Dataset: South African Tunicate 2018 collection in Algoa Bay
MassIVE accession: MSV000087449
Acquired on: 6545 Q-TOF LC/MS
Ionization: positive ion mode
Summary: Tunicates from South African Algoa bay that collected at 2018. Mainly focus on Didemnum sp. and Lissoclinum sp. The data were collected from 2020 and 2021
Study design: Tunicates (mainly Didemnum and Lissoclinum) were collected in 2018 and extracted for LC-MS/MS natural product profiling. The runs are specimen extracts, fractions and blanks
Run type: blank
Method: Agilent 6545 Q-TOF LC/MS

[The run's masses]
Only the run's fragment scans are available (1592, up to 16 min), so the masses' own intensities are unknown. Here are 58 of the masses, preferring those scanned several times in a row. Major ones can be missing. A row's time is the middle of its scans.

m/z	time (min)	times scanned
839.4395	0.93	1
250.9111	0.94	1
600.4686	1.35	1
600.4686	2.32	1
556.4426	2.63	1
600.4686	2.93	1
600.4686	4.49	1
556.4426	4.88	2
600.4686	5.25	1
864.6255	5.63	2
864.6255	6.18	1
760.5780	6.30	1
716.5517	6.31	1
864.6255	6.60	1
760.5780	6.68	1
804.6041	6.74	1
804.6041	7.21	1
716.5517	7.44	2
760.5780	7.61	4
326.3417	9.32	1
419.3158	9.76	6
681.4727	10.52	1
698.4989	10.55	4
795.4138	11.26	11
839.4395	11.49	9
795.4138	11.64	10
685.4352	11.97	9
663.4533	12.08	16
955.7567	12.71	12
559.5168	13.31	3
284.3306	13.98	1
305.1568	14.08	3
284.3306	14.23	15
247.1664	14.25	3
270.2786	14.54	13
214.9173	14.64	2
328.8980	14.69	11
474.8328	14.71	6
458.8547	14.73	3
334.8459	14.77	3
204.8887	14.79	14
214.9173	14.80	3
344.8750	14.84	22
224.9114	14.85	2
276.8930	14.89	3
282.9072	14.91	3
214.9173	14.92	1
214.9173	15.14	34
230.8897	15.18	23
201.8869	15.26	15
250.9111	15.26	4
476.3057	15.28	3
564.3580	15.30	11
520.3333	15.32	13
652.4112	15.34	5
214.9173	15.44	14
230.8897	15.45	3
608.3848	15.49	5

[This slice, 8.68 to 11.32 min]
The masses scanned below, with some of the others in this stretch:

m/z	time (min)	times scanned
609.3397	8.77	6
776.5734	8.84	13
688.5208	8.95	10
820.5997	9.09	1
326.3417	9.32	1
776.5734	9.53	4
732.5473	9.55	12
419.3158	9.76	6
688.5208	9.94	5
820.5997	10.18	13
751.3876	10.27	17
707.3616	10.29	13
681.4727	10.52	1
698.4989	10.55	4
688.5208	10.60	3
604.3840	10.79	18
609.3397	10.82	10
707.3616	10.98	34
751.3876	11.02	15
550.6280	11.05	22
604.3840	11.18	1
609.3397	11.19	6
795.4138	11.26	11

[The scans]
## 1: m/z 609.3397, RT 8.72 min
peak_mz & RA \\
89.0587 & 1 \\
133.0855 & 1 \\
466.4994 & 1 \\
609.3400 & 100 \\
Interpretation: [M+Na]+ of C34H50O8; best candidate, uncertain: Cc1cc(CCC(=O)OCCOCCOCCOC(=O)CCc2cc(C)c(O)c(C(C)(C)C)c2)cc(C(C)(C)C)c1O. (p = 0.69) Likely class: Benzene and substituted derivatives. This ion alone may not settle the call.

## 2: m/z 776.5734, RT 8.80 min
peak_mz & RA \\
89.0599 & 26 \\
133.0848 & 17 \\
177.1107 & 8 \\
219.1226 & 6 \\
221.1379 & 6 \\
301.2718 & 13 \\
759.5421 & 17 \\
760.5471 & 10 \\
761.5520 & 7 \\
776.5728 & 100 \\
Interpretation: Tentatively CCCCCCCCCCCCOCCOCCOCCOCCOCCOCCOCCOCCOCCOCCOCCOCCOCCO or a related isomer (C38H78O14, [M+NH4]+). A better scan would help confirm this. (p = 0.66).
Peaks:
776.5728: C38H82NO14+ precursor
759.5421: C38H79O14+ (loss of NH3)
219.1226: C10H19O5+
89.0599: C4H9O2+

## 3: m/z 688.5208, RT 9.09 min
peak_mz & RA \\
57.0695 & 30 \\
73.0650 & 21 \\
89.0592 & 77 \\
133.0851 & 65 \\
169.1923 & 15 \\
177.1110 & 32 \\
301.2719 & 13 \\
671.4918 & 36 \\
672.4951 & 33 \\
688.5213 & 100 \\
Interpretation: Tentatively CCCCCCCCCCCCOCCOCCOCCOCCOCCOCCOCCOCCOCCOCCOCCO or a related isomer (C34H70O12, [M+NH4]+). (p = 0.51). Likely class: Organooxygen compounds.
Peaks:
688.5213: C34H74NO12+ precursor
671.4918: C34H71O12+ (loss of NH3)
89.0592: C4H9O2+
73.0650: C4H9O+
57.0695: C4H9+
Ranked candidates for C34H70O12 [M+NH4]+:
CCCCCCCCCCCCOCCOCCOCCOCCOCCOCCOCCOCCOCCOCCOCCO: 0.28
other: 0.72

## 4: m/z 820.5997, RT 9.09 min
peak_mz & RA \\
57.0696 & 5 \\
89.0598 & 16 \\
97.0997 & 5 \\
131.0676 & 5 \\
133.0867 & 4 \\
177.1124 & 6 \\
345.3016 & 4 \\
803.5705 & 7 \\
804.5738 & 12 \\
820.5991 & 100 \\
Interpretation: Ion formula probably C40H86NO15+. (p = 0.74).
Peaks:
820.5991: C40H86NO15+ precursor
803.5705: C40H83O15+ (loss of NH3)
89.0598: C4H9O2+
57.0696: C4H9+

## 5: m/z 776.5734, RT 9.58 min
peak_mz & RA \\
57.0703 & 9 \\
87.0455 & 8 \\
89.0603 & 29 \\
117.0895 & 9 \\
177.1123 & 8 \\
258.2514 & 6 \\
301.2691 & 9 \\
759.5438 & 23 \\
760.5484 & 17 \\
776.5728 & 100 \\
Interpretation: Likely formula C38H78O14 ([M+NH4]+, ion C38H82NO14+). (p = 0.74).
Peaks:
776.5728: C38H82NO14+ precursor
759.5438: C38H79O14+ (loss of NH3)
89.0603: C4H9O2+
57.0703: C4H9+
Ranked candidates for C38H78O14 [M+NH4]+:
CCCCCCCCCCCCOCCOCCOCCOCCOCCOCCOCCOCCOCCOCCOCCOCCOCCO: 0.38
other: 0.62

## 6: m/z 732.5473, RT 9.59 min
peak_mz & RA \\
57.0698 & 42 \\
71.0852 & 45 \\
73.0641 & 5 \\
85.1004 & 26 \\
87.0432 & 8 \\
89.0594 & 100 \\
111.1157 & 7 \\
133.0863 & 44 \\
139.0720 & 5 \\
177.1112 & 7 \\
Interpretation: Likely formula C36H74O13 ([M+NH4]+, ion C36H78NO13+). (p = 0.90). Likely class: Organooxygen compounds.
Peaks:
89.0594: C4H9O2+
87.0432: C4H7O2+
85.1004: C6H13+
73.0641: C4H9O+
71.0852: C5H11+
57.0698: C4H9+

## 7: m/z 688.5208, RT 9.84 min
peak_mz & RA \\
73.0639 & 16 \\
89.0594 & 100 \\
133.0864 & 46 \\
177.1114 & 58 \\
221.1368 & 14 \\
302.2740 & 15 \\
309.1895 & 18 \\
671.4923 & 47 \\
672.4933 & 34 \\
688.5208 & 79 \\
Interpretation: Tentatively CCCCCCCCCCCCOCCOCCOCCOCCOCCOCCOCCOCCOCCOCCOCCO or a related isomer (C34H70O12, [M+NH4]+). (p = 0.51). Likely class: Organooxygen compounds.
Peaks:
688.5208: C34H74NO12+ precursor
671.4923: C34H71O12+ (loss of NH3)
309.1895: C14H29O7+
89.0594: C4H9O2+
73.0639: C4H9O+
Ranked candidates for C34H70O12 [M+NH4]+:
CCCCCCCCCCCCOCCOCCOCCOCCOCCOCCOCCOCCOCCOCCOCCO: 0.28
other: 0.72

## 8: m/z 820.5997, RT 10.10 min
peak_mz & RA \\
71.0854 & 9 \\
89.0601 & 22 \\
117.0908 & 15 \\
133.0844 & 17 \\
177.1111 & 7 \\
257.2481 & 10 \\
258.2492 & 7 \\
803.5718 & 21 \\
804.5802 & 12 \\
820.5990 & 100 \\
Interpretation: Tentatively CCCCCCCCCCCCOCCOCCOCCOCCOCCOCCOCCOCCOCCOCCOCCOCCOCCOCCO or a related isomer (C40H82O15, [M+NH4]+). (p = 0.51). Likely class: Organooxygen compounds.
Peaks:
820.5990: C40H86NO15+ precursor
803.5718: C40H83O15+ (loss of NH3)
117.0908: C6H13O2+
89.0601: C4H9O2+
71.0854: C5H11+
Ranked candidates for C40H82O15 [M+NH4]+:
CCCCCCCCCCCCOCCOCCOCCOCCOCCOCCOCCOCCOCCOCCOCCOCCOCCOCCO: 0.13
other: 0.87

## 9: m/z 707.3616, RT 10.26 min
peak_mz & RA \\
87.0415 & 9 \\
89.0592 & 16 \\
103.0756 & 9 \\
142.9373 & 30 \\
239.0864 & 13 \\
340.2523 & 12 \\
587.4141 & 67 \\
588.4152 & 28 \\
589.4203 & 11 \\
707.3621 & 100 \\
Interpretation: Low-mass fragments fit 103.0756 C5H11O2+, 89.0592 C4H9O2+. Often a marker: 89.0592 (polyethylene glycol unit); isomers are possible.

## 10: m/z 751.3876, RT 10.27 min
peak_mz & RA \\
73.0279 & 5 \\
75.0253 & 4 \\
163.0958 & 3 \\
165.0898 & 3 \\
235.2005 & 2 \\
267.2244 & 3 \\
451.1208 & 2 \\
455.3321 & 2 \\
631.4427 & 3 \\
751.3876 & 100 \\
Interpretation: Low-mass fragments fit 73.0279 C3H5O2+.

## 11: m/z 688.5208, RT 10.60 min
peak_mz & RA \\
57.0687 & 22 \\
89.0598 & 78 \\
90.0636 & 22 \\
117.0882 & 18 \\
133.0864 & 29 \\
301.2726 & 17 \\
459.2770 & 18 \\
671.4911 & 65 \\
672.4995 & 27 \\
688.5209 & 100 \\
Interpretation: Tentatively CCCCCCCCCCCCOCCOCCOCCOCCOCCOCCOCCOCCOCCOCCOCCO or a related isomer (C34H70O12, [M+NH4]+). (p = 0.51). Likely class: Organooxygen compounds.
Peaks:
688.5209: C34H74NO12+ precursor
671.4911: C34H71O12+ (loss of NH3)
89.0598: C4H9O2+
Ranked candidates for C34H70O12 [M+NH4]+:
CCCCCCCCCCCCOCCOCCOCCOCCOCCOCCOCCOCCOCCOCCOCCO: 0.28
other: 0.72

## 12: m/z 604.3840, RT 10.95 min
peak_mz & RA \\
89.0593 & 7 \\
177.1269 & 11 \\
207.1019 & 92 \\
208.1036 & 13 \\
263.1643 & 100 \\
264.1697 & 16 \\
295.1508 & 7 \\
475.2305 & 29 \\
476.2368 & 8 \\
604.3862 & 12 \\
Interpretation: Likely Cc1cc(CCC(=O)OCCOCCOCCOC(=O)CCc2cc(C)c(O)c(C(C)(C)C)c2)cc(C(C)(C)C)c1O (C34H50O8, [M+NH4]+). (p = 0.73). Likely class: Benzene and substituted derivatives.
Peaks:
604.3862: C34H54NO8+ precursor
475.2305: C26H35O8+ (loss of C8H19N)
263.1643: C16H23O3+ from *CCOC(=O)CCc1cc(C)c(O)c(C(C)(C)C)c1
207.1019: C12H15O3+
177.1269: C12H17O+ from *Cc1cc(C)c(O)c(C(C)(C)C)c1
Ranked candidates for C34H50O8 [M+NH4]+:
Cc1cc(CCC(=O)OCCOCCOCCOC(=O)CCc2cc(C)c(O)c(C(C)(C)C)c2)cc(C(C)(C)C)c1O: 0.73
Cc1cc(O)c(C(C)(C)C)cc1CCC(=O)OCCOCCOCCOC(=O)CCc1cc(C(C)(C)C)c(O)cc1C: 0.05
other: 0.22

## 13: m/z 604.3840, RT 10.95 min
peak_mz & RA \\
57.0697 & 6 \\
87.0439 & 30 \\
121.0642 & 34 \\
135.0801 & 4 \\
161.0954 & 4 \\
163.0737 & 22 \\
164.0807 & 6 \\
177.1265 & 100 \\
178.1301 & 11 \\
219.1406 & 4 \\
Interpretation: Likely Cc1cc(CCC(=O)OCCOCCOCCOC(=O)CCc2cc(C)c(O)c(C(C)(C)C)c2)cc(C(C)(C)C)c1O (C34H50O8, [M+NH4]+). (p = 0.71). Likely class: Benzene and substituted derivatives.
Peaks:
177.1265: C12H17O+ from *Cc1cc(C)c(O)c(C(C)(C)C)c1
121.0642: C8H9O+
87.0439: C4H7O2+
57.0697: C4H9+ from *C(C)(C)C
Ranked candidates for C34H50O8 [M+NH4]+:
Cc1cc(CCC(=O)OCCOCCOCCOC(=O)CCc2cc(C)c(O)c(C(C)(C)C)c2)cc(C(C)(C)C)c1O: 0.71
Cc1cc(CCC(=O)OCCOCCOCCOC(=O)CCc2cc(C)c(O)c(C(C)(C)C)c2)cc(CC(C)C)c1O: 0.03
other: 0.26

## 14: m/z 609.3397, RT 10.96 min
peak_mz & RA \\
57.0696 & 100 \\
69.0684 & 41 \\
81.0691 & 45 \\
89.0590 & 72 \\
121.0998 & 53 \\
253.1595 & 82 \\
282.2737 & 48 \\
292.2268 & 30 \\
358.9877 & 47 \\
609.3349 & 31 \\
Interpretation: Ion formula probably C34H50NaO8+. A better scan would help confirm this. (p = 0.69).
Peaks:
609.3349: C34H50NaO8+ precursor
253.1595: C18H21O+
81.0691: C6H9+
57.0696: C4H9+

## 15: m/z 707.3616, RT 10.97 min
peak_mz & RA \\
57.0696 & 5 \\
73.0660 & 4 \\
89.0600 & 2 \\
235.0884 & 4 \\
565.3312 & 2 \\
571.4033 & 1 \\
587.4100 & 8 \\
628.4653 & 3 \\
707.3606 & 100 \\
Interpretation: Low-mass fragments fit 89.0600 C4H9O2+, 57.0696 C4H9+. Often a marker: 89.0600 (polyethylene glycol unit); isomers are possible.

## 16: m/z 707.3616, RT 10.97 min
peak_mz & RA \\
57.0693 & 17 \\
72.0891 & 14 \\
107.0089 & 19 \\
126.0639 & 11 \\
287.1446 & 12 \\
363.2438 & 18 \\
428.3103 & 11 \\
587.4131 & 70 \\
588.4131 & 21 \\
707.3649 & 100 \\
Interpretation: Low-mass fragments fit 57.0693 C4H9+.

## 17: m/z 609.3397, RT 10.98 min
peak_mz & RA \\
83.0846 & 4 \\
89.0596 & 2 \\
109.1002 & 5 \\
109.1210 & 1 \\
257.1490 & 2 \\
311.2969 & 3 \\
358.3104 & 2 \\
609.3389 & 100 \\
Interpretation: Ion formula probably C34H50NaO8+. A better scan would help confirm this. (p = 0.69).
Peaks:
609.3389: C34H50NaO8+ precursor
109.1002: C8H13+
83.0846: C6H11+

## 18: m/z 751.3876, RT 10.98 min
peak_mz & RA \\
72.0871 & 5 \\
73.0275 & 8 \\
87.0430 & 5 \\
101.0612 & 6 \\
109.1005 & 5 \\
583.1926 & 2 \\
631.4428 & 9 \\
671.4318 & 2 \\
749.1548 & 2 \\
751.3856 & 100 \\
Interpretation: Precursor loses SO3 to 671.4318. Low-mass fragments fit 109.1005 C8H13+, 73.0275 C3H5O2+.

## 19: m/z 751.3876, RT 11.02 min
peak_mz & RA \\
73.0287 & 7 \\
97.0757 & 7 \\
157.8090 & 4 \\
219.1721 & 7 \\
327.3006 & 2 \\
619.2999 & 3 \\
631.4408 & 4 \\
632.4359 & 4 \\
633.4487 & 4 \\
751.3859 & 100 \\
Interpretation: Low-mass fragments fit 97.0757 C5H9N2+, 73.0287 C3H5O2+.

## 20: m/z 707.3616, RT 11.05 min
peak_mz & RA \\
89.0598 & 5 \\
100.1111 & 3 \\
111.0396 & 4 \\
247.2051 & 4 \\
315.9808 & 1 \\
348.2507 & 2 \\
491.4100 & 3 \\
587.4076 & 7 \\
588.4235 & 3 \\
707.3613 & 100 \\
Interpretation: Low-mass fragments fit 100.1111 C6H14N+, 89.0598 C4H9O2+. Often a marker: 89.0598 (polyethylene glycol unit); isomers are possible.

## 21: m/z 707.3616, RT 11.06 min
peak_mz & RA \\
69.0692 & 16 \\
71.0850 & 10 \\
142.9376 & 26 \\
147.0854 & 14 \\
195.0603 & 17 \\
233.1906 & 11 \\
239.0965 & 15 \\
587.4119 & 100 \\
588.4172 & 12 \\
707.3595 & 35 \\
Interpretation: Low-mass fragments fit 71.0850 C5H11+, 69.0692 C5H9+.

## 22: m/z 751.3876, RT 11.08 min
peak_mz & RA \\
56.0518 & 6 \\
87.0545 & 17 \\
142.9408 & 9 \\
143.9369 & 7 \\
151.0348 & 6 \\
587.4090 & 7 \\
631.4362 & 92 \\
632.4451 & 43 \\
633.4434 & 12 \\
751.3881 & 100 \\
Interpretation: Low-mass fragments fit 87.0545 C3H7N2O+.

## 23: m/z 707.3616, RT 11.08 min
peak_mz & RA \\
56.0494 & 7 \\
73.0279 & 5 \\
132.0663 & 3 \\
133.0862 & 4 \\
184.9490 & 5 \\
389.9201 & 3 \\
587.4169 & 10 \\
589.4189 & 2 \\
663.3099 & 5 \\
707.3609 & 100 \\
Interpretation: Low-mass fragments fit 132.0663 C5H10NO3+, 73.0279 C3H5O2+, 56.0494 C3H6N+.

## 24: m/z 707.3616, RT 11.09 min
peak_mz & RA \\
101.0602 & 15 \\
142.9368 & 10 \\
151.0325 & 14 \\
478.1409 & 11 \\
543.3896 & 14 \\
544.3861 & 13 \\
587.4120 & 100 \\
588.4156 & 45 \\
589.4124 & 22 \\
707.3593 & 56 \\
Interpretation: Low-mass fragments fit 101.0602 C5H9O2+.

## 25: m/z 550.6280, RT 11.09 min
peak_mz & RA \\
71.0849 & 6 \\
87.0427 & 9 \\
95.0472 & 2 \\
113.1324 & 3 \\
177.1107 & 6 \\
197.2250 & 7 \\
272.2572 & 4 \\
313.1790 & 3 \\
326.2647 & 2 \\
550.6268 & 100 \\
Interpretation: Ion formula probably C38H80N+.

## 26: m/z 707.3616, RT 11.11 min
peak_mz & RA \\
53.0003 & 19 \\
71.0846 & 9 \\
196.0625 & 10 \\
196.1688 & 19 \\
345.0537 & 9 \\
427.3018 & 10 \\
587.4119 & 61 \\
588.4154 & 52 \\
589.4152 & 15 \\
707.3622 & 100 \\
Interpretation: Low-mass fragments fit 71.0846 C5H11+.

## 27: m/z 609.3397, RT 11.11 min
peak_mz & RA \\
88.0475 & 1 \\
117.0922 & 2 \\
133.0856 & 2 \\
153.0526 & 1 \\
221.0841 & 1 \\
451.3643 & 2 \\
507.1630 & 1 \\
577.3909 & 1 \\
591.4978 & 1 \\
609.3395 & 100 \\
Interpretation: Ion formula probably C34H50NaO8+. A better scan would help confirm this.

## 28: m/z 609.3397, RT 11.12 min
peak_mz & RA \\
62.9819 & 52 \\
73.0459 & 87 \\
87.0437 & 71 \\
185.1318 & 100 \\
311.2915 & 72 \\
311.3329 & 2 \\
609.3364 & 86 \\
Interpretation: Ion formula probably C34H50NaO8+. A better scan would help confirm this.

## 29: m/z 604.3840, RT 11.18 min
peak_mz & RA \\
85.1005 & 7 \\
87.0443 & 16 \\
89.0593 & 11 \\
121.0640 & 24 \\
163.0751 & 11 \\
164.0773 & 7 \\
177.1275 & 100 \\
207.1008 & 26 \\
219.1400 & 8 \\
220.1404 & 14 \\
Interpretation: Likely Cc1cc(CCC(=O)OCCOCCOCCOC(=O)CCc2cc(C)c(O)c(C(C)(C)C)c2)cc(C(C)(C)C)c1O (C34H50O8, [M+NH4]+). (p = 0.82).
Peaks:
207.1008: C12H15O3+
177.1275: C12H17O+ from *Cc1cc(C)c(O)c(C(C)(C)C)c1
163.0751: C10H11O2+
121.0640: C8H9O+
87.0443: C4H7O2+
85.1005: C6H13+
Ranked candidates for C34H50O8 [M+NH4]+:
Cc1cc(CCC(=O)OCCOCCOCCOC(=O)CCc2cc(C)c(O)c(C(C)(C)C)c2)cc(C(C)(C)C)c1O: 0.82
other: 0.18

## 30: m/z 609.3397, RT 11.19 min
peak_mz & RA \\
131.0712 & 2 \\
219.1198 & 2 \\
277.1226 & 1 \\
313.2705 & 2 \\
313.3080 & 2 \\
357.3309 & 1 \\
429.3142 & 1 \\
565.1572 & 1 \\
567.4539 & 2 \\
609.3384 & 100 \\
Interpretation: Ion formula probably C34H50NaO8+. A better scan would help confirm this.

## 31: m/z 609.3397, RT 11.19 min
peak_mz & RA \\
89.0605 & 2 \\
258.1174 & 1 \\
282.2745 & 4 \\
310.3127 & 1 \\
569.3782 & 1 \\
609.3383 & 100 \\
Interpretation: Ion formula probably C34H50NaO8+. A better scan would help confirm this.

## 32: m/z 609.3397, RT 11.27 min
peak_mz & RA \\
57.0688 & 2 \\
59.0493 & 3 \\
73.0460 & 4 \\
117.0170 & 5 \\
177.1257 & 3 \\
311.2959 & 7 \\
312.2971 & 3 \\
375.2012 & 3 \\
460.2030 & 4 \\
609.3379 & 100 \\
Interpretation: Ion formula probably C34H50NaO8+. A better scan would help confirm this.

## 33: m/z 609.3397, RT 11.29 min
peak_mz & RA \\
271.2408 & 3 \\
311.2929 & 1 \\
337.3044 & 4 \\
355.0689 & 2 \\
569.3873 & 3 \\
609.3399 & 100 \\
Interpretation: Ion formula probably C34H50NaO8+. A better scan would help confirm this.

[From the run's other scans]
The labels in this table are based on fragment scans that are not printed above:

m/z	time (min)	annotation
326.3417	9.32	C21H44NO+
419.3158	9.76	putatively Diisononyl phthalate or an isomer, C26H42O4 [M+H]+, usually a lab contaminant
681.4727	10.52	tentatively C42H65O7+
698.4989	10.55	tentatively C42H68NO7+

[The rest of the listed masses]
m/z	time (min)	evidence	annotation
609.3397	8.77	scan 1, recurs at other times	tentatively Cc1cc(CCC(=O)OCCOCCOCCOC(=O)CCc2cc(C)c(O)c(C(C)(C)C)c2)cc(C(C)(C)C)c1O, C34H50O8 [M+Na]+, usually a lab contaminant (perhaps background, or a peak's tail)
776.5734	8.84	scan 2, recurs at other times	tentatively CCCCCCCCCCCCOCCOCCOCCOCCOCCOCCOCCOCCOCCOCCOCCOCCOCCO or an isomer, C38H78O14 [M+NH4]+, usually a lab contaminant (perhaps background, or a peak's tail)
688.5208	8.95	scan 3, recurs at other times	tentatively CCCCCCCCCCCCOCCOCCOCCOCCOCCOCCOCCOCCOCCOCCOCCO or an isomer, C34H70O12 [M+NH4]+, usually a lab contaminant (perhaps background, or a peak's tail)
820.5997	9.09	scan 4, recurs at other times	tentatively C40H86NO15+ (perhaps background, or a peak's tail)
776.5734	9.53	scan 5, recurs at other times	probably C38H78O14 [M+NH4]+ (perhaps background, or a peak's tail)
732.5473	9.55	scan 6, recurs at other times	probably C36H74O13 [M+NH4]+ (perhaps background, or a peak's tail)
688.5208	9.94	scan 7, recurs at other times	tentatively CCCCCCCCCCCCOCCOCCOCCOCCOCCOCCOCCOCCOCCOCCOCCO or an isomer, C34H70O12 [M+NH4]+, usually a lab contaminant (perhaps background, or a peak's tail)
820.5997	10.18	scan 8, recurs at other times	tentatively CCCCCCCCCCCCOCCOCCOCCOCCOCCOCCOCCOCCOCCOCCOCCOCCOCCOCCO or an isomer, C40H82O15 [M+NH4]+, usually a lab contaminant (perhaps background, or a peak's tail)
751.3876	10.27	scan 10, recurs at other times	unlabelled (perhaps background, or a peak's tail)
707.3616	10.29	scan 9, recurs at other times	unlabelled (perhaps background, or a peak's tail)
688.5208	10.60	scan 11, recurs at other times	tentatively CCCCCCCCCCCCOCCOCCOCCOCCOCCOCCOCCOCCOCCOCCOCCO or an isomer, C34H70O12 [M+NH4]+, usually a lab contaminant (perhaps background, or a peak's tail)
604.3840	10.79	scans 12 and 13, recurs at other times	likely Cc1cc(CCC(=O)OCCOCCOCCOC(=O)CCc2cc(C)c(O)c(C(C)(C)C)c2)cc(C(C)(C)C)c1O, C34H50O8 [M+NH4]+, usually a lab contaminant (perhaps background, or a peak's tail)
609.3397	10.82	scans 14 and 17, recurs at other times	tentatively C34H50NaO8+ (perhaps background, or a peak's tail)
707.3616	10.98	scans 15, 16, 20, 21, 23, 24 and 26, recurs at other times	unlabelled (perhaps background, or a peak's tail)
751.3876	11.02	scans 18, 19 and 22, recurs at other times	unlabelled (perhaps background, or a peak's tail)
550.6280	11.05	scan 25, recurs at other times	tentatively C38H80N+ (perhaps background, or a peak's tail)
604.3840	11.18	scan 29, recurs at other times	likely Cc1cc(CCC(=O)OCCOCCOCCOC(=O)CCc2cc(C)c(O)c(C(C)(C)C)c2)cc(C(C)(C)C)c1O, C34H50O8 [M+NH4]+, usually a lab contaminant (perhaps background, or a peak's tail)
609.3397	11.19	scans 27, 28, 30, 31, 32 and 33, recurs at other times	tentatively C34H50NaO8+ (perhaps background, or a peak's tail)
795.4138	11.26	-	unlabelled